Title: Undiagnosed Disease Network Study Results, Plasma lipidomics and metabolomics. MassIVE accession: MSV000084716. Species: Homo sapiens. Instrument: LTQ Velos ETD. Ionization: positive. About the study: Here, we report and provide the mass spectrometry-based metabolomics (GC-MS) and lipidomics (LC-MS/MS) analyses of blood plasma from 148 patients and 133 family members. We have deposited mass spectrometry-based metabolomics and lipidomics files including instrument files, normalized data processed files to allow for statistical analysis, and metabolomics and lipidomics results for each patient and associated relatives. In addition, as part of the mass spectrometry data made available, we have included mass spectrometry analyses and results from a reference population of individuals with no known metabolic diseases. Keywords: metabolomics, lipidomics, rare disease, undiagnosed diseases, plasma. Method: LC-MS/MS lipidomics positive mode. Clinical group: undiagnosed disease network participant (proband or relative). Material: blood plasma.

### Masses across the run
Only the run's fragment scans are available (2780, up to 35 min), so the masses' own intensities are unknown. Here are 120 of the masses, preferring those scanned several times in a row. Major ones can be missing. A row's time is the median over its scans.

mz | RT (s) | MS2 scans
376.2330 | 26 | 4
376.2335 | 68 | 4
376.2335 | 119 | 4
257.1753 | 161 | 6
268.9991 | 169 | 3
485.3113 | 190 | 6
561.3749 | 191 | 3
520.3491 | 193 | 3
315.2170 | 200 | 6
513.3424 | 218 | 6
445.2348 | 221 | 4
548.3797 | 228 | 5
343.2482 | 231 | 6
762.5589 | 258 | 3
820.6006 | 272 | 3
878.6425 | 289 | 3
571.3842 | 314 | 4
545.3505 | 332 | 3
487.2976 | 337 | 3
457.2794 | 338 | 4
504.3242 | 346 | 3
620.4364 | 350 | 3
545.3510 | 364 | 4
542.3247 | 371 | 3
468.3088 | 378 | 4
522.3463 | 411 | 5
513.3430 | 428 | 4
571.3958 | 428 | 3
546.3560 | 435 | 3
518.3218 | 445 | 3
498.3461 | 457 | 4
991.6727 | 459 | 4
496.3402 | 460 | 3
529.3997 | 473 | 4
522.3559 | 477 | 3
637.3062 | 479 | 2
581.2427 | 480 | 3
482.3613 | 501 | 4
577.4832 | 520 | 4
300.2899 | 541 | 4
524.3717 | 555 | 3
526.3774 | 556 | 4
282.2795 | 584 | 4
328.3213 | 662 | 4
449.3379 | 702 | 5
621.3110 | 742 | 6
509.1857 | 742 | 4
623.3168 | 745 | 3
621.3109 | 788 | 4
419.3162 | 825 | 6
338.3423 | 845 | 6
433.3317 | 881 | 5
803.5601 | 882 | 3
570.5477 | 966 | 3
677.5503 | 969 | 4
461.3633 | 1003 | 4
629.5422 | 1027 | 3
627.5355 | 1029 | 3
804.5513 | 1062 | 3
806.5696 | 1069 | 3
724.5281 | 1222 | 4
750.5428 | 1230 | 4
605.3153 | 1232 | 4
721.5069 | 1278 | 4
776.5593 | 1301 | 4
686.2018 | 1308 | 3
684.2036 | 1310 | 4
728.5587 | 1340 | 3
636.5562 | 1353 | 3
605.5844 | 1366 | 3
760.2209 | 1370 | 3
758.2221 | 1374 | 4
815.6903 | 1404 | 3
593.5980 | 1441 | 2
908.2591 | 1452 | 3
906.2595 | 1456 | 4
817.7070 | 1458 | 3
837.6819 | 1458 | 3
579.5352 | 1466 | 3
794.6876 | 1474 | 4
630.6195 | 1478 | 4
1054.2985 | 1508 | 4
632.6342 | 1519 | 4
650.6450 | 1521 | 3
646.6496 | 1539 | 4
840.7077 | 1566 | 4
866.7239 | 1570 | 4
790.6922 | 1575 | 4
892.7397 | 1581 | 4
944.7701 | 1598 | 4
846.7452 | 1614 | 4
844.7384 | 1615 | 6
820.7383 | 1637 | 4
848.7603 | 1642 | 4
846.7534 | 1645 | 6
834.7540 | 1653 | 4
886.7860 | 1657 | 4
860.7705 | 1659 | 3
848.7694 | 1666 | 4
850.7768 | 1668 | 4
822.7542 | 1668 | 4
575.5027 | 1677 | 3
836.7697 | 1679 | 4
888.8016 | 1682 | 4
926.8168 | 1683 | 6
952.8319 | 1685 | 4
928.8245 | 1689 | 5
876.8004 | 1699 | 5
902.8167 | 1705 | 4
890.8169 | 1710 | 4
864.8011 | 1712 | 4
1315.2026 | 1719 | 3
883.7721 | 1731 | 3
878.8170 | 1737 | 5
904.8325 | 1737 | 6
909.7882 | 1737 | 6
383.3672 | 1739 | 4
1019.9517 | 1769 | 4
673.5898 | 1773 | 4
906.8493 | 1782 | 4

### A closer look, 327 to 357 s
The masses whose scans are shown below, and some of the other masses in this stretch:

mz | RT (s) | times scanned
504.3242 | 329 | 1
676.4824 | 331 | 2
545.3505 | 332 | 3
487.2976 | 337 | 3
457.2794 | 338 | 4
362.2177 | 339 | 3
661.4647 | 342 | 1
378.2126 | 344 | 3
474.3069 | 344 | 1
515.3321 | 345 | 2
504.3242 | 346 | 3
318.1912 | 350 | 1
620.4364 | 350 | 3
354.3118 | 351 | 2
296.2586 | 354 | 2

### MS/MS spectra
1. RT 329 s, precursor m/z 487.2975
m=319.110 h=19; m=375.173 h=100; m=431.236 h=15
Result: [M+H]+ of C29H43O4P; best candidate, uncertain: CC(C)(C)c1cc2c(c(C(C)(C)C)c1)OP(=O)(O)Oc1c(cc(C(C)(C)C)cc1C(C)(C)C)C2. (p = 0.54).
Candidates for C29H43O4P [M+H]+, with the chance of each:
  0.54 CC(C)(C)c1cc2c(c(C(C)(C)C)c1)OP(=O)(O)Oc1c(cc(C(C)(C)C)cc1C(C)(C)C)C2
  0.04 CC(C)(C)c1ccc2c(C(C)(C)C)c1Cc1c(C(C)(C)C)ccc(c1C(C)(C)C)OP(=O)(O)O2
  0.04 COP1(=O)Oc2c(cc(C(C)(C)C)cc2C(C)(C)C)-c2cc(C(C)(C)C)cc(C(C)(C)C)c2O1
  0.04 CC(C)(C)c1cc2c(c(C(C)(C)C)c1)Cc1c(cc(C(C)(C)C)cc1C(C)(C)C)OP(=O)(O)O2
  0.34 something else
Peak formulas, by exact mass:
  m/z 431.236 C25H36O4P+
  m/z 375.173 C21H28O4P+
  m/z 319.110 C17H20O4P+

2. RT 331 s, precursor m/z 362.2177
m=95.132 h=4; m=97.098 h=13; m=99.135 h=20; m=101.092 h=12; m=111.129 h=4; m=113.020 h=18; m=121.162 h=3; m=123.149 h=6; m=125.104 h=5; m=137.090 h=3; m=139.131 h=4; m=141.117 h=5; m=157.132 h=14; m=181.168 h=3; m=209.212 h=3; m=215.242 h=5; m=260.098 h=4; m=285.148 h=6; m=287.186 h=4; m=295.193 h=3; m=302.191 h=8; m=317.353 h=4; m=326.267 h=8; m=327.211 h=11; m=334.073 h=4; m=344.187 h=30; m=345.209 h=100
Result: Ion formula C17H32NO7+; adduct and structure open. A better scan would help confirm this. Much of the strong signal is not assigned to this ion.

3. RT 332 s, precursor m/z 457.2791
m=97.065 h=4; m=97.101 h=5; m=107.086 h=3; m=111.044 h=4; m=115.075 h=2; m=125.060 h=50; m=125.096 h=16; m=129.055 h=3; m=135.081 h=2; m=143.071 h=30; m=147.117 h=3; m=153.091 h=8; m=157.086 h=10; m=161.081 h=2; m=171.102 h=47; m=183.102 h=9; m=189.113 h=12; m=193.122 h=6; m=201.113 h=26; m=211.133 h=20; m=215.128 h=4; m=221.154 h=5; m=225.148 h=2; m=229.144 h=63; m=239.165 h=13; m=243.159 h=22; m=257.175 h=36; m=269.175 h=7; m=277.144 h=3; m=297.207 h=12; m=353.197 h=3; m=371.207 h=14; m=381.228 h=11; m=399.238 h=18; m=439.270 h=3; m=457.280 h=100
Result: Best ion formula, uncertain: C24H41O8+. (p = 0.55).
Peak formulas, by exact mass:
  m/z 457.280 C24H41O8+ (precursor)
  m/z 439.270 C24H39O7+
  m/z 399.238 C21H35O7+
  m/z 381.228 C21H33O6+
  m/z 371.207 C19H31O7+
  m/z 353.197 C19H29O6+
  m/z 297.207 C17H29O4+
  m/z 269.175 C15H25O4+
  m/z 257.175 C14H25O4+
  m/z 243.159 C13H23O4+
  m/z 239.165 C14H23O3+
  m/z 229.144 C12H21O4+
  m/z 221.154 C14H21O2+
  m/z 215.128 C11H19O4+
  m/z 211.133 C12H19O3+
  m/z 201.113 C10H17O4+
  m/z 193.122 C12H17O2+
  m/z 189.113 C9H17O4+
  m/z 183.102 C10H15O3+
  m/z 171.102 C9H15O3+
  m/z 157.086 C8H13O3+
  m/z 153.091 C9H13O2+
  m/z 147.117 C11H15+
  m/z 143.071 C7H11O3+
  m/z 129.055 C6H9O3+
  m/z 125.096 C8H13O+
  m/z 125.060 C7H9O2+
  m/z 111.044 C6H7O2+
  m/z 107.086 C8H11+
  m/z 97.101 C7H13+
  m/z 97.065 C6H9O+

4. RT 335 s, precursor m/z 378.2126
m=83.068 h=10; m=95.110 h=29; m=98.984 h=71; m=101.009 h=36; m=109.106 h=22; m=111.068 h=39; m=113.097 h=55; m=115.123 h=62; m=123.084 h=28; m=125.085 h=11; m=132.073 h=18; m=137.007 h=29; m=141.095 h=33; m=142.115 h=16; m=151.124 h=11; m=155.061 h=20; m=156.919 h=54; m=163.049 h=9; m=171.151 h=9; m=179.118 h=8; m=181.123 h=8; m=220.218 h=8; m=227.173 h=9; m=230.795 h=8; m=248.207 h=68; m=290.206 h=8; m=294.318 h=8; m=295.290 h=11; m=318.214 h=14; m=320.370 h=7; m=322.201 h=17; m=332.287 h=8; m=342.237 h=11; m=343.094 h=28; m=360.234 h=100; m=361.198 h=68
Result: Precursor loses HCl to 342.237. Fragments with one fitting formula: 151.124 C9H15N2+, 115.123 C6H15N2+.

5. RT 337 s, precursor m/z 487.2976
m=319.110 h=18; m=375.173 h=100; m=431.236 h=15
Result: [M+H]+ of C29H43O4P; best candidate, uncertain: CC(C)(C)c1cc2c(c(C(C)(C)C)c1)OP(=O)(O)Oc1c(cc(C(C)(C)C)cc1C(C)(C)C)C2. (p = 0.54). Class: Organic phosphoric acids and derivatives.
Candidates for C29H43O4P [M+H]+, with the chance of each:
  0.54 CC(C)(C)c1cc2c(c(C(C)(C)C)c1)OP(=O)(O)Oc1c(cc(C(C)(C)C)cc1C(C)(C)C)C2
  0.04 CC(C)(C)c1ccc2c(C(C)(C)C)c1Cc1c(C(C)(C)C)ccc(c1C(C)(C)C)OP(=O)(O)O2
  0.04 COP1(=O)Oc2c(cc(C(C)(C)C)cc2C(C)(C)C)-c2cc(C(C)(C)C)cc(C(C)(C)C)c2O1
  0.04 CC(C)(C)c1cc2c(c(C(C)(C)C)c1)Cc1c(cc(C(C)(C)C)cc1C(C)(C)C)OP(=O)(O)O2
  0.34 something else
Peak formulas, by exact mass:
  m/z 431.236 C25H36O4P+
  m/z 375.173 C21H28O4P+
  m/z 319.110 C17H20O4P+

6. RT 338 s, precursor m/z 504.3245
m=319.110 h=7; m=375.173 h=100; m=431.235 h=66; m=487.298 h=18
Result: Best ion formula, uncertain: C29H47NO4P+. (p = 0.59).
Candidates for C29H43O4P [M+NH4]+, with the chance of each:
  0.47 CC(C)(C)c1cc2c(c(C(C)(C)C)c1)OP(=O)(O)Oc1c(cc(C(C)(C)C)cc1C(C)(C)C)C2
  0.53 something else
Peak formulas, by exact mass:
  m/z 487.298 C29H44O4P+
  m/z 431.235 C25H36O4P+
  m/z 375.173 C21H28O4P+
  m/z 319.110 C17H20O4P+

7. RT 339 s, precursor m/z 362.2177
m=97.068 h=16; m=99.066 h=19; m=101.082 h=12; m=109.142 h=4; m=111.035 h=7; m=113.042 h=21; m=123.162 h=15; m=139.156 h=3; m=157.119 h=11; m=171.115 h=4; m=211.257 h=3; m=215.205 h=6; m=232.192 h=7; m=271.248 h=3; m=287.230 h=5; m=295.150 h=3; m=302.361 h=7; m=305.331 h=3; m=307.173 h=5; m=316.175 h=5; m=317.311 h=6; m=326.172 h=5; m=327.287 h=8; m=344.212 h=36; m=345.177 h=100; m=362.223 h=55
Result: Fragments with one fitting formula: 101.082 C3H9N4+, 99.066 C3H7N4+.

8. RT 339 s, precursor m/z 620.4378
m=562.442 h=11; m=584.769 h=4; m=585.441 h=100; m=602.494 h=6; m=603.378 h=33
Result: Ion formula C32H62NO10+; adduct and structure open. A better scan would help confirm this. Much of the strong signal is not assigned to this ion.

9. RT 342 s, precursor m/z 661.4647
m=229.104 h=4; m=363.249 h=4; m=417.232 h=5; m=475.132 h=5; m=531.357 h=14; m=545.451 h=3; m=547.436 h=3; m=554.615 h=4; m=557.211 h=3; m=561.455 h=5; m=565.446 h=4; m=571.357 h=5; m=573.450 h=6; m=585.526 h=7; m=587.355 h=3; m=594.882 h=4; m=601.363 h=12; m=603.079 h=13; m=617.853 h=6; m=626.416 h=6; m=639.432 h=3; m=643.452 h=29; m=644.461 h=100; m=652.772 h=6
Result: Best ion formula, uncertain: C37H66NaO8+. (p = 0.80).
Candidates for C37H66O8 [M+Na]+, with the chance of each:
  0.15 Squamostatin-A, CCCCCCC(O)CCCC(O)C1CCC(C(O)CCC(O)C2CCC(CCCCCCCCCC3=CC(C)OC3=O)O2)O1
  0.06 Rollimusin, CCCCCCC(O)CCCC(O)C1CCC(C2CCC(C(O)CCCCC(O)CCCCCCCC3=CC(C)OC3=O)O2)O1
  0.05 27-hydroxybullatacin, CCCCCCCC(O)CCC(O)C1CCC(C2CCC(C(O)CCCCCCCCCCC(O)CC3=CC(C)OC3=O)O2)O1
  0.74 something else
Peak formulas, by exact mass:
  m/z 644.461 C37H65NaO7+•
  m/z 643.452 C37H64NaO7+

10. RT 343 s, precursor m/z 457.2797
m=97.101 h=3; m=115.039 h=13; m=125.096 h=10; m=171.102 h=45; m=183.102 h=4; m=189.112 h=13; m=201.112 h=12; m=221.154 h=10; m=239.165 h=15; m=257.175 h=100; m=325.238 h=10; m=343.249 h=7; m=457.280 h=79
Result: Best ion formula, uncertain: C24H41O8+. (p = 0.70).
Candidates for C24H40O8 [M+H]+, with the chance of each:
  0.10 CC1(C)COC(=O)CCCCCCCC(=O)OCC(C)(C)COC(=O)CCCC(=O)OC1 (in silico)
  0.90 something else
Peak formulas, by exact mass:
  m/z 457.280 C24H41O8+ (precursor)
  m/z 343.249 C19H35O5+
  m/z 325.238 C19H33O4+
  m/z 257.175 C14H25O4+
  m/z 239.165 C14H23O3+
  m/z 221.154 C14H21O2+
  m/z 201.112 C10H17O4+
  m/z 189.112 C9H17O4+
  m/z 171.102 C9H15O3+
  m/z 125.096 C8H13O+
  m/z 115.039 C5H7O3+

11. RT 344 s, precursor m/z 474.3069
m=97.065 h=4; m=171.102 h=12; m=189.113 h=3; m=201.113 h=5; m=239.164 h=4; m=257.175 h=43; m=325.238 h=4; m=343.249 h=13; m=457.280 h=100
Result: Tentative formulas, best first: C24H44NO8+ 0.89. If right, neutral C24H40O8, [M+NH4]+. If C24H44NO8+: fragment formulas: 457.280 C24H41O8+, 343.249 C19H35O5+, 257.175 C14H25O4+, 201.113 C10H17O4+, 171.102 C9H15O3+. Precursor loses NH3 to 457.280.

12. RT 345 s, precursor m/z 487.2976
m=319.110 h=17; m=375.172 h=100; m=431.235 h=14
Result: [M+H]+ of C29H43O4P; best candidate, uncertain: CC(C)(C)c1cc2c(c(C(C)(C)C)c1)OP(=O)(O)Oc1c(cc(C(C)(C)C)cc1C(C)(C)C)C2. (p = 0.54).
Candidates for C29H43O4P [M+H]+, with the chance of each:
  0.54 CC(C)(C)c1cc2c(c(C(C)(C)C)c1)OP(=O)(O)Oc1c(cc(C(C)(C)C)cc1C(C)(C)C)C2
  0.04 CC(C)(C)c1ccc2c(C(C)(C)C)c1Cc1c(C(C)(C)C)ccc(c1C(C)(C)C)OP(=O)(O)O2
  0.04 COP1(=O)Oc2c(cc(C(C)(C)C)cc2C(C)(C)C)-c2cc(C(C)(C)C)cc(C(C)(C)C)c2O1
  0.04 CC(C)(C)c1cc2c(c(C(C)(C)C)c1)Cc1c(cc(C(C)(C)C)cc1C(C)(C)C)OP(=O)(O)O2
  0.34 something else
Peak formulas, by exact mass:
  m/z 431.235 C25H36O4P+
  m/z 375.172 C21H28O4P+
  m/z 319.110 C17H20O4P+

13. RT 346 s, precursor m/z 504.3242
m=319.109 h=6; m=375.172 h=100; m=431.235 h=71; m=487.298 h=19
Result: Best ion formula, uncertain: C29H47NO4P+. (p = 0.59).
Candidates for C29H43O4P [M+NH4]+, with the chance of each:
  0.47 CC(C)(C)c1cc2c(c(C(C)(C)C)c1)OP(=O)(O)Oc1c(cc(C(C)(C)C)cc1C(C)(C)C)C2
  0.53 something else
Peak formulas, by exact mass:
  m/z 487.298 C29H44O4P+
  m/z 431.235 C25H36O4P+
  m/z 375.172 C21H28O4P+
  m/z 319.109 C17H20O4P+

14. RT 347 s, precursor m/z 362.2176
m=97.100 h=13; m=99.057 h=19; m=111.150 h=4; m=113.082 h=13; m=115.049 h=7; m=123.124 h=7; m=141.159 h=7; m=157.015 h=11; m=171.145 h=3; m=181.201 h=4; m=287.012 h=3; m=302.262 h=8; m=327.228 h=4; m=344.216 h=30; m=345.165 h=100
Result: Ion formula C17H32NO7+; adduct and structure open. A better scan would help confirm this. Much of the strong signal is not assigned to this ion.

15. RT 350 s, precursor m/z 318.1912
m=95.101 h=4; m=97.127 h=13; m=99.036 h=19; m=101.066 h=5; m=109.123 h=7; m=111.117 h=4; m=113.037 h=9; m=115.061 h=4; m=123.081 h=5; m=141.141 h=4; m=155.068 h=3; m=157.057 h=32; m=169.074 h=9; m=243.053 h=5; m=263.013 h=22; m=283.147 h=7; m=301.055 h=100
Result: Ion formula C15H28NO6+; adduct and structure open. A better scan would help confirm this.

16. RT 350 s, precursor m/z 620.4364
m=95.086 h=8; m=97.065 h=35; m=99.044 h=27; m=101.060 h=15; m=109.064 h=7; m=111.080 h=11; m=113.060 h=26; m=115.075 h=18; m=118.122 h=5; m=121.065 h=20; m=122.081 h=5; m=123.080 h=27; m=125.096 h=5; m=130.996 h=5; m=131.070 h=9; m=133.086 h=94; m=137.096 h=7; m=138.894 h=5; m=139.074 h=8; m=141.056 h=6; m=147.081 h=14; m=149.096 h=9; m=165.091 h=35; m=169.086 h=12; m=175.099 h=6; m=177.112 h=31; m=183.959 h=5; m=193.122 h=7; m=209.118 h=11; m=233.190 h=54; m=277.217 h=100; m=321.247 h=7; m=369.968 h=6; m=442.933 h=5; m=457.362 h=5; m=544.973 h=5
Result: Tentatively CCCCCCCCc1ccc(OCCOCCOCCOCCOCCOCCOCCOCCOCCO)cc1 or a related isomer (C32H58O10, [M+NH4]+). (p = 0.50).
Candidates for C32H58O10 [M+NH4]+, with the chance of each:
  0.40 CCCCCCCCc1ccc(OCCOCCOCCOCCOCCOCCOCCOCCOCCO)cc1
  0.07 CC(C)CCCCCc1ccc(OCCOCCOCCOCCOCCOCCOCCOCCOCCO)cc1
  0.53 something else
Peak formulas, by exact mass:
  m/z 277.217 C18H29O2+
  m/z 233.190 C16H25O+
  m/z 209.118 C12H17O3+
  m/z 193.122 C12H17O2+
  m/z 177.112 C8H17O4+
  m/z 169.086 C9H13O3+
  m/z 165.091 C10H13O2+
  m/z 149.096 C10H13O+
  m/z 147.081 C10H11O+
  m/z 141.056 C7H9O3+
  m/z 137.096 C9H13O+
  m/z 133.086 C6H13O3+
  m/z 131.070 C6H11O3+
  m/z 125.096 C8H13O+
  m/z 123.080 C8H11O+
  m/z 121.065 C8H9O+
  m/z 115.075 C6H11O2+
  m/z 113.060 C6H9O2+
  m/z 111.080 C7H11O+
  m/z 109.064 C7H9O+
  m/z 101.060 C5H9O2+
  m/z 99.044 C5H7O2+
  m/z 97.065 C6H9O+
  m/z 95.086 C7H11+

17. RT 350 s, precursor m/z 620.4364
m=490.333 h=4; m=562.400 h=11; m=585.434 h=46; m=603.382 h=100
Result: Best ion formula, uncertain: C32H62NO10+. A better scan would help confirm this. Much of the strong signal is not assigned to this ion.

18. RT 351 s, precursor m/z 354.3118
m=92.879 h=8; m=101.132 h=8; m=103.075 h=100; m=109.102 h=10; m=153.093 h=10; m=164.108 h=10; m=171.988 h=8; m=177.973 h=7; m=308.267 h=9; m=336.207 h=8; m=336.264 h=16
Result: Tentative formulas, best first: C20H40N3O2+ 0.26. Fragments with one fitting formula: 109.102 C8H13+, 101.132 C7H17+.

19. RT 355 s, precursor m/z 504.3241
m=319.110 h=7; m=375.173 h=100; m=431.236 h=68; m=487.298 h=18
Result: Best ion formula, uncertain: C29H47NO4P+. (p = 0.59).
Candidates for C29H43O4P [M+NH4]+, with the chance of each:
  0.47 CC(C)(C)c1cc2c(c(C(C)(C)C)c1)OP(=O)(O)Oc1c(cc(C(C)(C)C)cc1C(C)(C)C)C2
  0.53 something else
Peak formulas, by exact mass:
  m/z 487.298 C29H44O4P+
  m/z 431.236 C25H36O4P+
  m/z 375.173 C21H28O4P+
  m/z 319.110 C17H20O4P+

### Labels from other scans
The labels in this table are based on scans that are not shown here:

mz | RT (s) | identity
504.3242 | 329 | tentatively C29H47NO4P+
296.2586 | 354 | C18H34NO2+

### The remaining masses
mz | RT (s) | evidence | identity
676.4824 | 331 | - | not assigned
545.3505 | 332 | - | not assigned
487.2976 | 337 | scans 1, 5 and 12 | tentatively CC(C)(C)c1cc2c(c(C(C)(C)C)c1)OP(=O)(O)Oc1c(cc(C(C)(C)C)cc1C(C)(C)C)C2, C29H43O4P [M+H]+, usually a lab contaminant
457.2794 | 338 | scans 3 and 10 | tentatively C24H41O8+
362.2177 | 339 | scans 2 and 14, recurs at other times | probably C17H32NO7+ (the spectrum may be mixed) (perhaps background, or a peak's tail)
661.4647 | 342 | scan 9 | tentatively C37H66NaO8+
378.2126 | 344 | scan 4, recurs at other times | not assigned (perhaps background, or a peak's tail)
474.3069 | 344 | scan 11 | not assigned
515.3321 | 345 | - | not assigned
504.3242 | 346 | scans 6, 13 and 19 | tentatively C29H47NO4P+
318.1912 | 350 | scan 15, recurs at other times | probably C15H28NO6+ (perhaps background, or a peak's tail)
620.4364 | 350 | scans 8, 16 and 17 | tentatively CCCCCCCCc1ccc(OCCOCCOCCOCCOCCOCCOCCOCCOCCO)cc1 or an isomer, C32H58O10 [M+NH4]+, usually a lab contaminant
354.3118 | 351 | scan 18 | not assigned